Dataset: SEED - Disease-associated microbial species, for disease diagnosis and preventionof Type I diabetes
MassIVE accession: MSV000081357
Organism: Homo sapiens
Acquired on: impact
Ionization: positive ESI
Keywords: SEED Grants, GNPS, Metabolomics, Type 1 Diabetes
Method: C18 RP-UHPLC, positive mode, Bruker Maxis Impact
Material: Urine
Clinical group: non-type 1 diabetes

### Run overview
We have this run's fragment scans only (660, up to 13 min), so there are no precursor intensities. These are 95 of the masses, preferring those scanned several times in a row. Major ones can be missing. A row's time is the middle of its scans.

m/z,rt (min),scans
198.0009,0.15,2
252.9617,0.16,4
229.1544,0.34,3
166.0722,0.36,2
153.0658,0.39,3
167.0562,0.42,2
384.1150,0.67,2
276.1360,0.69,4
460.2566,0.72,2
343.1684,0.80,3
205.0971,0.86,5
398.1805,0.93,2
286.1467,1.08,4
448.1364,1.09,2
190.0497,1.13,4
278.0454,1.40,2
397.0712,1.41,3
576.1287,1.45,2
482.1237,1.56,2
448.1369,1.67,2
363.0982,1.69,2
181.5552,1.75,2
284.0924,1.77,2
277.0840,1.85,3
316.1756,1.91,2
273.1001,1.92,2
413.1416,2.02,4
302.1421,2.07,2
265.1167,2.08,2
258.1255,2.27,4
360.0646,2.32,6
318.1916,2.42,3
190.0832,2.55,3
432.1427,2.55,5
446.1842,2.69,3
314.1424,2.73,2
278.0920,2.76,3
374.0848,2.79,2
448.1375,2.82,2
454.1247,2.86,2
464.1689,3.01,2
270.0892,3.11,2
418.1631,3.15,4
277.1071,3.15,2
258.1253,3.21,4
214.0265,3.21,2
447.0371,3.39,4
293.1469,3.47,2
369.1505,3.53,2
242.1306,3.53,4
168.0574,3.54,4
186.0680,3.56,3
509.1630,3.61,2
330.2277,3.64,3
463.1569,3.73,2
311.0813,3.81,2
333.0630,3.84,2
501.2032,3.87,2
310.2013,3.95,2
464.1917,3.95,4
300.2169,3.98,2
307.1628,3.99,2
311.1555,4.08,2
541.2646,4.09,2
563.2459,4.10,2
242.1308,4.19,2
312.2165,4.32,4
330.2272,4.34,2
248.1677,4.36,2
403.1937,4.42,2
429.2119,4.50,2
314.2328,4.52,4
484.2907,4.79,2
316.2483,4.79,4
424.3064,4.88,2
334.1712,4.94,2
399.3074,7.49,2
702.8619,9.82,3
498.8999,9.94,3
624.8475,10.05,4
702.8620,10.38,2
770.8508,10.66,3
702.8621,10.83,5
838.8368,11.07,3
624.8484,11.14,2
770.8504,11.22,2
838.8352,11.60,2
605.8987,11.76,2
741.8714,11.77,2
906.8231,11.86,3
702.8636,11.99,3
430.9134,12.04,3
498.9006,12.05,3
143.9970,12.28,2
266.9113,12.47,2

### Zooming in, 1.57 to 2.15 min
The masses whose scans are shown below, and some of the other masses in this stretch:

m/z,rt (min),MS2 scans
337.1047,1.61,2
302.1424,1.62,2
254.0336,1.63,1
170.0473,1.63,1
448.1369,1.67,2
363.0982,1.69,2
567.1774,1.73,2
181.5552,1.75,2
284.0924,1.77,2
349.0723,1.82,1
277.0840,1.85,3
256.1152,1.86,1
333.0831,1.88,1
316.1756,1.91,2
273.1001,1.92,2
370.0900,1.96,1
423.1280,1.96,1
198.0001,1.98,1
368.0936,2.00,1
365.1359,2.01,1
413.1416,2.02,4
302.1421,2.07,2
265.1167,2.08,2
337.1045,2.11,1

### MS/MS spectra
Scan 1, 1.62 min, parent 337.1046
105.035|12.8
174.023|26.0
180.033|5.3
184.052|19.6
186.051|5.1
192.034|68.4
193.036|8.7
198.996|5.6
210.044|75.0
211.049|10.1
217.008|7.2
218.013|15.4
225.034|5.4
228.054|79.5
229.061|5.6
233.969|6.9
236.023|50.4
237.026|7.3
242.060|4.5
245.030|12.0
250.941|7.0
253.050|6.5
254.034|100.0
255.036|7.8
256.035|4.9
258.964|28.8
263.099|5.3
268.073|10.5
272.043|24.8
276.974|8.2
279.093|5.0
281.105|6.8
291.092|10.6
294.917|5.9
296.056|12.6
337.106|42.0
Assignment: Ranked ion formulas (unconfirmed): C13H22O8P+, score 0.23. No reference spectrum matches.

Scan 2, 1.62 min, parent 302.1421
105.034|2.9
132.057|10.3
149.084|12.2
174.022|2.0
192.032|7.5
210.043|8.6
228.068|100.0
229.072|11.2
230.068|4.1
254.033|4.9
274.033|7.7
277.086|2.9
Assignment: Ranked ion formulas (unconfirmed): C14H24NO4S+, score 0.38. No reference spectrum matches.

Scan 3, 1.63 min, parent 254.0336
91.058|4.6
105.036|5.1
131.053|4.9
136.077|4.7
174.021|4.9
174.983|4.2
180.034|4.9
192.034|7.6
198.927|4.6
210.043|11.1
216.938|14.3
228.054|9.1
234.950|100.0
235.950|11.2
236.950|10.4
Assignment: Reads as inorganic or metal-containing ion.

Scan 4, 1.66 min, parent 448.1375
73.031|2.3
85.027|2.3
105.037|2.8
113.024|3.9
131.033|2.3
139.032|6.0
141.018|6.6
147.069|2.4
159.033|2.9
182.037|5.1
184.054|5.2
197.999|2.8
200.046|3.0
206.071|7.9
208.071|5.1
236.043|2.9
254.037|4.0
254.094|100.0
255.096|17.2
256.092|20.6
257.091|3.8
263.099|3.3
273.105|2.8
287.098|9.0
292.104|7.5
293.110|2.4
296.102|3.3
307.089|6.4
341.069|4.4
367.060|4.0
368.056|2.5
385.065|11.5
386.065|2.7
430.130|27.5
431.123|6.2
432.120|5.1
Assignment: Tentative composition C19H27ClNO9+.
Peaks: 292.104 C11H18NO8+ (loss of C8H9ClO) | 254.094 C13H17ClNO2+ (loss of C6H10O7) | 182.037 C9H9ClNO+ | 141.018 C6H5O4+ | 139.032 C8H8Cl+

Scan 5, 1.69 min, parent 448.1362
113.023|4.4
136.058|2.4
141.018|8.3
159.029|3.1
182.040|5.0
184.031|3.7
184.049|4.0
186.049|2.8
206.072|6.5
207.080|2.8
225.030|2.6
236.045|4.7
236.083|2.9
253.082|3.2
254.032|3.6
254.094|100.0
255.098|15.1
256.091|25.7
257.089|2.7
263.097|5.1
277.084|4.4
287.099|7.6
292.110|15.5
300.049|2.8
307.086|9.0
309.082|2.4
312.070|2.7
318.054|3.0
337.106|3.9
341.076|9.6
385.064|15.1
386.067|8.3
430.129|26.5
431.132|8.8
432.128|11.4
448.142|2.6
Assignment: Tentative composition C19H27ClNO9+.
Peaks: 448.142 C19H27ClNO9+ precursor | 292.110 C16H19ClNO2+ (loss of C3H8O7) | 277.084 C12H18ClO5+ (loss of C7H9NO4) | 254.094 C13H17ClNO2+ (loss of C6H10O7) | 206.072 C12H13ClN+ | 141.018 C6H5O4+ | 113.023 C5H5O3+

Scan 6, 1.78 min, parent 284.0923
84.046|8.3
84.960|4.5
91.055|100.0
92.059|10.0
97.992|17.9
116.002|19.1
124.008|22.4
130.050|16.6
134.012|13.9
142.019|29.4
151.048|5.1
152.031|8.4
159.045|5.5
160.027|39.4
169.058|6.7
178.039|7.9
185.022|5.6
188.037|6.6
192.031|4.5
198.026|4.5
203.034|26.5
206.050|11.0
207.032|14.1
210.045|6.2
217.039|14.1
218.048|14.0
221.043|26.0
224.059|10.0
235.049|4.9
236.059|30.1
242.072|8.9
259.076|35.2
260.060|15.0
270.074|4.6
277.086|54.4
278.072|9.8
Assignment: Low-mass fragments fit 130.050 C5H8NO3+, 91.055 C7H7+. Commonly read as 91.055 (benzyl or tropylium), though other structures fit. No formula scored well. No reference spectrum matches.

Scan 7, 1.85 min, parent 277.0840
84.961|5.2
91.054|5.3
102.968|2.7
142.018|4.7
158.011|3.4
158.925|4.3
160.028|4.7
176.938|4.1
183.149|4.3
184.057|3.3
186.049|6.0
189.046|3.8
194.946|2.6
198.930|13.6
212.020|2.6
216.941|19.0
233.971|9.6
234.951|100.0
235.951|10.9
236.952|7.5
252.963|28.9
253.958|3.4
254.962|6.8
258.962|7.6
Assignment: Reads as inorganic or metal-containing ion.

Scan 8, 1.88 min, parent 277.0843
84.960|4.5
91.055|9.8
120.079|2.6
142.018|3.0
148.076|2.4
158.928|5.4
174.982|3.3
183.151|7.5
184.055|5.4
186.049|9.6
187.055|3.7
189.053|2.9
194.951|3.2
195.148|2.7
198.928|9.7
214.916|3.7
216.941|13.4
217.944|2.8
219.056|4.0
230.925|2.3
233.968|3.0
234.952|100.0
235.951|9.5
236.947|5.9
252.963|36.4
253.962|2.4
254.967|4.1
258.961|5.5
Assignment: Reads as inorganic or metal-containing ion.

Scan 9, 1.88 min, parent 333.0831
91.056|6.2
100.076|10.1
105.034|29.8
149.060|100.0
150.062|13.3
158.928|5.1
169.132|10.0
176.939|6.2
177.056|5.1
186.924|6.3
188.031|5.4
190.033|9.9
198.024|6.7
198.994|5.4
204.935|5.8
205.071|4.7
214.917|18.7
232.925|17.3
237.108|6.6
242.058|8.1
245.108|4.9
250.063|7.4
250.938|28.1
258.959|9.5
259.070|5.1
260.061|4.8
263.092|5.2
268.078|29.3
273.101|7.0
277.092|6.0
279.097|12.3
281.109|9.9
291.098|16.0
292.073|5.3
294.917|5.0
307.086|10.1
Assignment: Probably not a sample metabolite as such: calcium adduct ion, CaC14H19N3O2S+.

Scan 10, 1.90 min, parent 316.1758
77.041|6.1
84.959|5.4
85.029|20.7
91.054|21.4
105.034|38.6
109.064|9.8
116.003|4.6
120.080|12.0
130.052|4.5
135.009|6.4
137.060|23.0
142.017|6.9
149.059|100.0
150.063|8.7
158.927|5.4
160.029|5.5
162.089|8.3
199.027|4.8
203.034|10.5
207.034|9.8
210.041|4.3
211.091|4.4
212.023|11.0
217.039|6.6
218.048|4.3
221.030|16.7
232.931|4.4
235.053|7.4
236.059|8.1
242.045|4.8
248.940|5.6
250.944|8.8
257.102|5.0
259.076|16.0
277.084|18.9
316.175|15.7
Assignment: Composition C15H26NO6+; not identified further. This scan alone may not settle the call.
Peaks: 316.175 C15H26NO6+ precursor | 257.102 C12H17O6+ (loss of C3H9N) | 149.059 C9H9O2+ | 137.060 C8H9O2+ (loss of C7H17NO4) | 120.080 C8H10N+ (loss of C7H16O6) | 109.064 C7H9O+ | 105.034 C7H5O+ | 91.054 C7H7+ | 85.029 C4H5O2+

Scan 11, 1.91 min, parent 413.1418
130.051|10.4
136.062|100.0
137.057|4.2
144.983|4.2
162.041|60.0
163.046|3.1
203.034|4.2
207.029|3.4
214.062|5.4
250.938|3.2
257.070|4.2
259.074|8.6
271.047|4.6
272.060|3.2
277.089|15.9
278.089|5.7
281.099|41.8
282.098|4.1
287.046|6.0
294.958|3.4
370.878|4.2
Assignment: [M+H]+ of C15H20N6O8, probably N6-Threonylcarbamoyladenosine, CC(O)C(NC(=O)Nc1ncnc2c1ncn2C1OC(CO)C(O)C1O)C(=O)O. Likely class: Purine nucleosides.
Peaks: 281.099 C10H13N6O4+ (*n1cnc2c(NC(=O)NC(C(=O)O)C(C)O)ncnc21) | 278.089 C11H12N5O4+ (loss of C4H9NO4) | 277.089 C7H13N6O6+ (loss of C8H8O2) | 271.047 C12H7N4O4+ | 162.041 C6H4N5O+ | 136.062 C5H6N5+ protonated adenine | 130.051 C5H8NO3+
Structure candidates for C15H20N6O8 [M+H]+, most likely first: N6-Threonylcarbamoyladenosine, CC(O)C(NC(=O)Nc1ncnc2c1ncn2C1OC(CO)C(O)C1O)C(=O)O, p=0.80 | other, p=0.20

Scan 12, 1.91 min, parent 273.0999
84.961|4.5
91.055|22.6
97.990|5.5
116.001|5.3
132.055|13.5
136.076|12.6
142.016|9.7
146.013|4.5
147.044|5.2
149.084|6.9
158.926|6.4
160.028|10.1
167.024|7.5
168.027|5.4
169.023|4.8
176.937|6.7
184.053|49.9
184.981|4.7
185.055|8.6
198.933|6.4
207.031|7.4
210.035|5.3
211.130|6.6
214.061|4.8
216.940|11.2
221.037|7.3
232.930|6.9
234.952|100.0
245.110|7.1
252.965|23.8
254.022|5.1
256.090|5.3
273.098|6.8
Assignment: Low-mass fragments fit 136.076 C8H10NO+, 132.055 C7H6N3+. No formula scored well. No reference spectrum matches.

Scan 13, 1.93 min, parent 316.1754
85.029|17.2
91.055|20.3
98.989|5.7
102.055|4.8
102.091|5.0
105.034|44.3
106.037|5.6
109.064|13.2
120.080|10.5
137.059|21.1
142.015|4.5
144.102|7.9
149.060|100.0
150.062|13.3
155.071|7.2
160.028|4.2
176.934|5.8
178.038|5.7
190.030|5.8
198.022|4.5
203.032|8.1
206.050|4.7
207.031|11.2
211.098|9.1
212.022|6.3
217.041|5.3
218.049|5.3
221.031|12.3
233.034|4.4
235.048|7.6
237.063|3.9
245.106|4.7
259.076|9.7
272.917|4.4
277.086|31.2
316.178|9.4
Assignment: Tentative composition C15H26NO6+.
Peaks: 316.178 C15H26NO6+ precursor | 155.071 C8H11O3+ (loss of C7H15NO3) | 149.060 C9H9O2+ | 144.102 C7H14NO2+ (loss of C8H12O4) | 137.059 C8H9O2+ (loss of C7H17NO4) | 120.080 C8H10N+ (loss of C7H16O6) | 105.034 C7H5O+ | 102.091 C5H12NO+ | 102.055 C4H8NO2+ | 91.055 C7H7+ | 85.029 C4H5O2+

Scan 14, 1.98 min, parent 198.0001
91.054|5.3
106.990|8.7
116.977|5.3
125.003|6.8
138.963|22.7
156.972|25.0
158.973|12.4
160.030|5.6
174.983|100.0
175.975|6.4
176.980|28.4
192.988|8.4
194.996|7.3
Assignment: Reads as inorganic or metal-containing ion.

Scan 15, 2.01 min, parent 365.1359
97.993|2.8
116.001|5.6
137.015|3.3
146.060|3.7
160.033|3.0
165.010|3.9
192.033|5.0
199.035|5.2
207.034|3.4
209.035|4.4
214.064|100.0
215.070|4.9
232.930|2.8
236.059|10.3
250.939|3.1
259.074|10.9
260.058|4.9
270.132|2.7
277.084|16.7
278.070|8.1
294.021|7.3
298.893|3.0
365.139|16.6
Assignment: Composition C20H22NaO5+; not identified further. Another ion of the same compound would help confirm this.

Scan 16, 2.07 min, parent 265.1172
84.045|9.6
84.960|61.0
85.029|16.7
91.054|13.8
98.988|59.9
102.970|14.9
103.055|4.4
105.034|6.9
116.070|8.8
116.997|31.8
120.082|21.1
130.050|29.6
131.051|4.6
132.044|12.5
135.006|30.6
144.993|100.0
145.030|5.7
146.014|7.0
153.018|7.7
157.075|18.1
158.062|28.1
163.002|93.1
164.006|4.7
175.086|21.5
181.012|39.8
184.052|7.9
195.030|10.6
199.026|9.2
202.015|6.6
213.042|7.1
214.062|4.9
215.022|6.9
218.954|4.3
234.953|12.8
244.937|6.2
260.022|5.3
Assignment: Tentative composition C13H17N2O4+. Some main peaks are unassigned, so the spectrum may be mixed.

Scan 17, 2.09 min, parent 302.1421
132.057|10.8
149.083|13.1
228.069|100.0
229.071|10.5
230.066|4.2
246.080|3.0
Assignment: C14H24NO4S+; most likely C14H23NO4S as [M+H]+. No structure assigned.
Peaks: 228.069 C10H14NO3S+ (loss of C4H10O) | 149.083 C9H11NO+• | 132.057 C9H8O+•
Structure candidates for C14H23NO4S [M+H]+, most likely first: Sulfonterol, CC(C)(C)NCC(O)c1ccc(O)c(CS(C)(=O)=O)c1, p=0.20 | CC(NC(C)(C)C)C(O)c1ccc(O)c(S(C)(=O)=O)c1 (in silico), p=0.09 | other, p=0.71

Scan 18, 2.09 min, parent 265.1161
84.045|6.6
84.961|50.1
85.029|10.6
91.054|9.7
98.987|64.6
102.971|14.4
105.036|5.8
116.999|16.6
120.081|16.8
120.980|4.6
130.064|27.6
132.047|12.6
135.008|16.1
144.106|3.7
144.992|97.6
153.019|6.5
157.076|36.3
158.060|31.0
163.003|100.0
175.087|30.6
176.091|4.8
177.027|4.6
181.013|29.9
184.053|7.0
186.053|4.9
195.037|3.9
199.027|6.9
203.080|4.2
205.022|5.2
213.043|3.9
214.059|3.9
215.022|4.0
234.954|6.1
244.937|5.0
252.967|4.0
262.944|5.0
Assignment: Composition C11H18N2NaO4+; not identified further. Another ion of the same compound would help confirm this. Some main peaks are unassigned, so the spectrum may be mixed.

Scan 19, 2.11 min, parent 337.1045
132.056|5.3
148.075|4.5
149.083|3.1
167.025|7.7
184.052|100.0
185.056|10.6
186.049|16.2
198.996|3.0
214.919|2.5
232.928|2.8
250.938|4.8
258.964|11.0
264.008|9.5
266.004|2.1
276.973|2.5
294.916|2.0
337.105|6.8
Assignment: Tentatively Diethylene glycol dibenzoate, O=C(OCCOCCOC(=O)c1ccccc1)c1ccccc1 (C18H18O5, [M+Na]+). Another ion of the same compound would help confirm this.
Peaks: 337.105 C18H18NaO5+ precursor | 184.052 C12H8O2+•

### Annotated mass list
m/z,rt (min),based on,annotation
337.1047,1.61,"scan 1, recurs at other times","unassigned (perhaps background, or a peak's tail)"
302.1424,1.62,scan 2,unassigned
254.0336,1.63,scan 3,probably an inorganic or metal-containing ion
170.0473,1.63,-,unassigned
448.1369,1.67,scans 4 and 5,tentatively C19H27ClNO9+
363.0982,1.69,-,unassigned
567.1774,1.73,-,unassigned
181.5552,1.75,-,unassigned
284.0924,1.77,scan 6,unassigned
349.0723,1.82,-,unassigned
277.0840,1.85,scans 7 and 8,probably an inorganic or metal-containing ion
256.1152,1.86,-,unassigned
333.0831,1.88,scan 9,probably a calcium adduct ion
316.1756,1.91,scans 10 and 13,probably C15H26NO6+
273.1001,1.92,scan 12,unassigned
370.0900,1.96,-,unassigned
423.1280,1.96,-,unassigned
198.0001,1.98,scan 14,probably an inorganic or metal-containing ion
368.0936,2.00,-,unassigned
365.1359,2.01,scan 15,probably C20H22NaO5+
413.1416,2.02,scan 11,"likely N6-Threonylcarbamoyladenosine, C15H20N6O8 [M+H]+"
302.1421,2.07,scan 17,probably C14H23NO4S [M+H]+
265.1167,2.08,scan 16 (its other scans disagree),tentatively C13H17N2O4+ (the spectrum may be mixed)
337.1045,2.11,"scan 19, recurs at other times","tentatively Diethylene glycol dibenzoate, C18H18O5 [M+Na]+, usually a lab contaminant (perhaps background, or a peak's tail)"